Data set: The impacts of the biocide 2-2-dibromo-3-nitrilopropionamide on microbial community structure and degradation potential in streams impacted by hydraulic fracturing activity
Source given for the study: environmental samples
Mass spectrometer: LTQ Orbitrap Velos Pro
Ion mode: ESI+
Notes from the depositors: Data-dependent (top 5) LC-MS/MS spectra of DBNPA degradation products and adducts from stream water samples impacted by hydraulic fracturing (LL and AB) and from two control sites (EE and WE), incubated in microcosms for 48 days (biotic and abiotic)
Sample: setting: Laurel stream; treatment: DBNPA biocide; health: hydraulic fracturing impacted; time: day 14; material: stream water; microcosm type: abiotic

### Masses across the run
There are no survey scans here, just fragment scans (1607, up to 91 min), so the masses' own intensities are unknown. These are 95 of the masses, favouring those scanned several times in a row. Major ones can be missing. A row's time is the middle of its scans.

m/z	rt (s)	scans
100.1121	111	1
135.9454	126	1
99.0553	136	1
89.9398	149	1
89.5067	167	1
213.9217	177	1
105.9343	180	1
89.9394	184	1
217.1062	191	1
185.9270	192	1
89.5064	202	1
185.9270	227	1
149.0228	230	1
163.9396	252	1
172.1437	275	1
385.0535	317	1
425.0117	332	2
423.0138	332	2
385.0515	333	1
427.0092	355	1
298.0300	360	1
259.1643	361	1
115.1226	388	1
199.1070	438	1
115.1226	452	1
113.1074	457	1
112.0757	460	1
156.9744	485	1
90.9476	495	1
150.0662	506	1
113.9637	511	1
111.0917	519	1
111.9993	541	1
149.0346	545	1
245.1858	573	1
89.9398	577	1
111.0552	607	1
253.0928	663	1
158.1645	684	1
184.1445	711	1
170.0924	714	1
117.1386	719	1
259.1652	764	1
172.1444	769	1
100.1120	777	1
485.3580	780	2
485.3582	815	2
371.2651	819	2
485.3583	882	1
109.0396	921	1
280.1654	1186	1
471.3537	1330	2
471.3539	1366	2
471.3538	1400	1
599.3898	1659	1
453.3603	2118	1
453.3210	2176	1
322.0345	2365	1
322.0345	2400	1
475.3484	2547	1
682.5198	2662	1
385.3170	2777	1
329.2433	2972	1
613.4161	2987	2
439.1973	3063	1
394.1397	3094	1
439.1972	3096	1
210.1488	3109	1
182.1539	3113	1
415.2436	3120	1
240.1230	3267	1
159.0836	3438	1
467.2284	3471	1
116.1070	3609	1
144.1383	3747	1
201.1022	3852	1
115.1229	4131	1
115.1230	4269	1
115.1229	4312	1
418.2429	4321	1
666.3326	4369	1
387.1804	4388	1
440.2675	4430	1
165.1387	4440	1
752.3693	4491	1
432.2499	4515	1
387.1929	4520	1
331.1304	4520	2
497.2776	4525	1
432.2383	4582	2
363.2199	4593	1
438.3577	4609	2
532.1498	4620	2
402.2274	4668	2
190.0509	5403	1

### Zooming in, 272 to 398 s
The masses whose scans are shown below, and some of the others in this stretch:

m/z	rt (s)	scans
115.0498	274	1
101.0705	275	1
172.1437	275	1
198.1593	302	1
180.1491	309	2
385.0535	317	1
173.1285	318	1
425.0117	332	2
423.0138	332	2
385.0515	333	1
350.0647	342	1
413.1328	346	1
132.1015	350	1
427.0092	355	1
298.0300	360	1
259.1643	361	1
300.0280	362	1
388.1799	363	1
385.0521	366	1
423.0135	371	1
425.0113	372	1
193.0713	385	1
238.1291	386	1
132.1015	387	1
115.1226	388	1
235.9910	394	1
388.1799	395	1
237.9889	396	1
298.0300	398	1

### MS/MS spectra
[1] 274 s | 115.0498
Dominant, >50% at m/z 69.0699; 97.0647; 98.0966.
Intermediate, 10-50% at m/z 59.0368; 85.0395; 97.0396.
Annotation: Mass differences fit H2O to 97.0396, CH2O to 85.0395. By mass alone: 97.0396 C4H5N2O+, 85.0395 C3H5N2O+.

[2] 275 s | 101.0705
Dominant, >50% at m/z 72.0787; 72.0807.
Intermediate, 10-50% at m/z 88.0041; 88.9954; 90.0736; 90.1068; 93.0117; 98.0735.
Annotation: Tentative composition C4H9N2O+.

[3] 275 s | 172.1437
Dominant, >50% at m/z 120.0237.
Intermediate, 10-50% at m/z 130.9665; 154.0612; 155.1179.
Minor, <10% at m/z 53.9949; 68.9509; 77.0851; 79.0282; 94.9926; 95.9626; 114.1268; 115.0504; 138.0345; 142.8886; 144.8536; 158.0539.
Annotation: Mass differences fit NH3 to 155.1179. By mass alone: 114.1268 C7H16N+.

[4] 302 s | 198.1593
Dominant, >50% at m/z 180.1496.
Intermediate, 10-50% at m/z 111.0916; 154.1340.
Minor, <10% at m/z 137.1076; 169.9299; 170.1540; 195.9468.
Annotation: The ion is C10H20N3O+. Confidence 0.97.
Peaks: 111.0916 C6H11N2+ (loss of C4H9NO) | 154.1340 C8H16N3+ (loss of C2H4O) | 180.1496 C10H18N3+ (loss of H2O)

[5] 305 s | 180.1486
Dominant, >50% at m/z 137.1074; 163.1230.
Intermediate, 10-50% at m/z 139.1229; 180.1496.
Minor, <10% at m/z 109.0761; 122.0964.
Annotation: The ion is C10H18N3+. Confidence 1.00.
Peaks: 109.0761 C6H9N2+ (loss of C4H9N) | 122.0964 C8H12N+ (loss of C2H6N2) | 137.1074 C8H13N2+ (loss of C2H5N) | 139.1229 C8H15N2+ (loss of C2H3N) | 163.1230 C10H15N2+ (loss of NH3) | 180.1496 precursor

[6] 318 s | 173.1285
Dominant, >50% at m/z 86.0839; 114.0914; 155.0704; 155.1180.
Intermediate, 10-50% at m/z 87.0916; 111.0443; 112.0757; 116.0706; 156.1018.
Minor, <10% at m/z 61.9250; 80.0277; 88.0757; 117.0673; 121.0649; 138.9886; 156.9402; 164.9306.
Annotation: C8H17N2O2+; most likely C8H16N2O2 as [M+H]+. No structure assigned. Confidence 0.81.
Peaks: 87.0916 C4H11N2+ (loss of C4H6O2) | 88.0757 C4H10NO+ (loss of C4H7NO) | 112.0757 C6H10NO+ (loss of C2H7NO) | 114.0914 C6H12NO+ (loss of C2H5NO) | 116.0706 C5H10NO2+ (loss of C3H7N) | 155.1180 C8H15N2O+ (loss of H2O) | 156.1018 C8H14NO2+ (loss of NH3)

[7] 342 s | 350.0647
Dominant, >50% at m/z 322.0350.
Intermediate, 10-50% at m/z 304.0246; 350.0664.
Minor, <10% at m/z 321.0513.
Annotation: Mass differences fit C2H4 to 322.0350, C2H6O to 304.0246. Ranked ion formulas (unconfirmed): C11H16N3O8S+ 0.21.

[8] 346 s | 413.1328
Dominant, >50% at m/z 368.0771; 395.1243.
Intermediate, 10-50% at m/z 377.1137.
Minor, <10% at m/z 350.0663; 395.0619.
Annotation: Mass differences fit H2O to 395.1243, 2 H2O to 377.1137, C2H7N to 368.0771. Ranked ion formulas (unconfirmed): C21H21N2O7+ 0.50. The first would be C21H20N2O7 as [M+H]+. Assuming C21H21N2O7+: peaks explained: 395.1243 C21H19N2O6+, 377.1137 C21H17N2O5+, 368.0771 C19H14NO7+.

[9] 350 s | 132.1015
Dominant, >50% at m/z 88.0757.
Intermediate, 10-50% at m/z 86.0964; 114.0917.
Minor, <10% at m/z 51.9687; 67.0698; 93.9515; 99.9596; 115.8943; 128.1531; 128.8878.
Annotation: C6H14NO2+; most likely C6H13NO2 as [M+H]+. No structure assigned. Confidence 0.84.
Peaks: 86.0964 C5H12N+ (loss of CH2O2) | 88.0757 C4H10NO+ (loss of C2H4O) | 114.0917 C6H12NO+ (loss of H2O)

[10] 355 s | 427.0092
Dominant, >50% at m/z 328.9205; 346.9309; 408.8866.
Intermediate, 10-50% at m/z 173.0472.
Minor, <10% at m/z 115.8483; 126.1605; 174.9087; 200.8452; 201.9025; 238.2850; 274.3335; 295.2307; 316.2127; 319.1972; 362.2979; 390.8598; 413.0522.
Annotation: Likely inorganic or metal-containing ion. Confidence 0.80.

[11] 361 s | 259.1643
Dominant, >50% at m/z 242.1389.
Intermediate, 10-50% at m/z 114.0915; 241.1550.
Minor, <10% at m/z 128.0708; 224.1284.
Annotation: C12H23N2O4+; most likely C12H22N2O4 as [M+H]+. No structure assigned. Confidence 0.93.
Candidates for C12H22N2O4 [M+H]+, with the chance of each: NC(=O)CCCCC(=O)NCCCCCC(=O)O (in silico), p=0.12 | other, p=0.88
Peaks: 114.0915 C6H12NO+ (loss of C6H11NO3) | 128.0708 C6H10NO2+ (loss of C6H13NO2) | 224.1284 C12H18NO3+ (loss of H2O + NH3) | 241.1550 C12H21N2O3+ (loss of H2O) | 242.1389 C12H20NO4+ (loss of NH3)

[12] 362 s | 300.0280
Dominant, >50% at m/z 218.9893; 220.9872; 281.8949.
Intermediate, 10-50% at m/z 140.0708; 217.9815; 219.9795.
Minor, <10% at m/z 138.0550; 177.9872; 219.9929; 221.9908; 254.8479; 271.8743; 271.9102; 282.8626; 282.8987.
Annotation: Likely inorganic or metal-containing ion. Confidence 0.80.

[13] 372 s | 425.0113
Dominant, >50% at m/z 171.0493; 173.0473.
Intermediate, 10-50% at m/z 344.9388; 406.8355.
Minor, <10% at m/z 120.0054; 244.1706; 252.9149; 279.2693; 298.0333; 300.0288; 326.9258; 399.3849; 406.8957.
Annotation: Ranked ion formulas (unconfirmed): C10H16N2NaO11P2+ 0.34.

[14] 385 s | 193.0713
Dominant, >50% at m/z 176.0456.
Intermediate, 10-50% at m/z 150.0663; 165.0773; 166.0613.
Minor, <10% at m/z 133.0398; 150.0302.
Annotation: C8H9N4O2+; most likely C8H8N4O2 as [M+H]+. No structure assigned. Confidence 0.77.
Peaks: 150.0663 C7H8N3O+ (loss of HNCO) | 165.0773 C7H9N4O+ (loss of CO) | 166.0613 C7H8N3O2+ (loss of HCN) | 176.0456 C8H6N3O2+ (loss of NH3)

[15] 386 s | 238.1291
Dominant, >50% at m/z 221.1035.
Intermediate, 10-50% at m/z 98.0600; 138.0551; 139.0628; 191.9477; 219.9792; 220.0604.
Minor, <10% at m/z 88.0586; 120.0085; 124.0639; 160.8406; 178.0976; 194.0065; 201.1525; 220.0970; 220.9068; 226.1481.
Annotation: Mass differences fit NH3 to 221.1035. Ranked ion formulas (unconfirmed): C9H20NO6+ 0.29.

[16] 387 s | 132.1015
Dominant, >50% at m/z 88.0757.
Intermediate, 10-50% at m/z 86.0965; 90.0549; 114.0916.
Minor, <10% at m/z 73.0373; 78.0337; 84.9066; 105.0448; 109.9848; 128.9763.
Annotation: C6H14NO2+; most likely C6H13NO2 as [M+H]+. No structure assigned. Confidence 0.83.
Peaks: 86.0965 C5H12N+ (loss of CH2O2) | 88.0757 C4H10NO+ (loss of C2H4O) | 90.0549 C3H8NO2+ (loss of C3H6) | 114.0916 C6H12NO+ (loss of H2O)

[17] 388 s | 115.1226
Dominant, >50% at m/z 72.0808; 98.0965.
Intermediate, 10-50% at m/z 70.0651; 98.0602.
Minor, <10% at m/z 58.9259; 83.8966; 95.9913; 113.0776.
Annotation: The ion is C6H15N2+. Confidence 1.00.
Peaks: 70.0651 C4H8N+ (loss of C2H7N) | 72.0808 C4H10N+ (loss of C2H5N) | 98.0965 C6H12N+ (loss of NH3)

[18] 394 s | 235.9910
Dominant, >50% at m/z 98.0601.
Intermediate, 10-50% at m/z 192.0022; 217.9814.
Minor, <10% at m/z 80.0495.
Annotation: Mass differences fit H2O to 217.9814, CO2 to 192.0022. Ranked ion formulas (unconfirmed): C7H11BrNO3+ 0.23.

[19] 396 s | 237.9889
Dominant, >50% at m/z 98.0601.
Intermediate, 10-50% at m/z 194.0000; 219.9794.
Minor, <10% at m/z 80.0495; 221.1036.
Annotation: Mass differences fit H2O to 219.9794, CO2 to 194.0000.

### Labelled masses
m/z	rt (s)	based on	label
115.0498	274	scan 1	unknown
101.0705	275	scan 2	tentatively C4H9N2O+
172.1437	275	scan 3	unknown
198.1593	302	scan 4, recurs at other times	C10H20N3O+ (perhaps background, or a peak's tail)
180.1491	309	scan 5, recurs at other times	C10H18N3+ (perhaps background, or a peak's tail)
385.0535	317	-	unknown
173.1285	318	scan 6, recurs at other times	probably C8H16N2O2 [M+H]+ (perhaps background, or a peak's tail)
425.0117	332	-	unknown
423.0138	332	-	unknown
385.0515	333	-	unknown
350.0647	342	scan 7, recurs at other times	unknown (perhaps background, or a peak's tail)
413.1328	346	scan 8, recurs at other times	unknown (perhaps background, or a peak's tail)
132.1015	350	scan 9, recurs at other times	probably C6H13NO2 [M+H]+ (perhaps background, or a peak's tail)
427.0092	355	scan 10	probably an inorganic or metal-containing ion
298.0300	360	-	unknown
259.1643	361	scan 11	probably C12H22N2O4 [M+H]+
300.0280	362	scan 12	probably an inorganic or metal-containing ion
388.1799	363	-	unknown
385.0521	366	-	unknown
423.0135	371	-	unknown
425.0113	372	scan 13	unknown
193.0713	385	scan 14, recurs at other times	probably C8H8N4O2 [M+H]+ (perhaps background, or a peak's tail)
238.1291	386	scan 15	unknown
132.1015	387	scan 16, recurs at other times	probably C6H13NO2 [M+H]+ (perhaps background, or a peak's tail)
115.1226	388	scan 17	C6H15N2+
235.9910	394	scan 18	unknown
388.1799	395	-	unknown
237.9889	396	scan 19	unknown
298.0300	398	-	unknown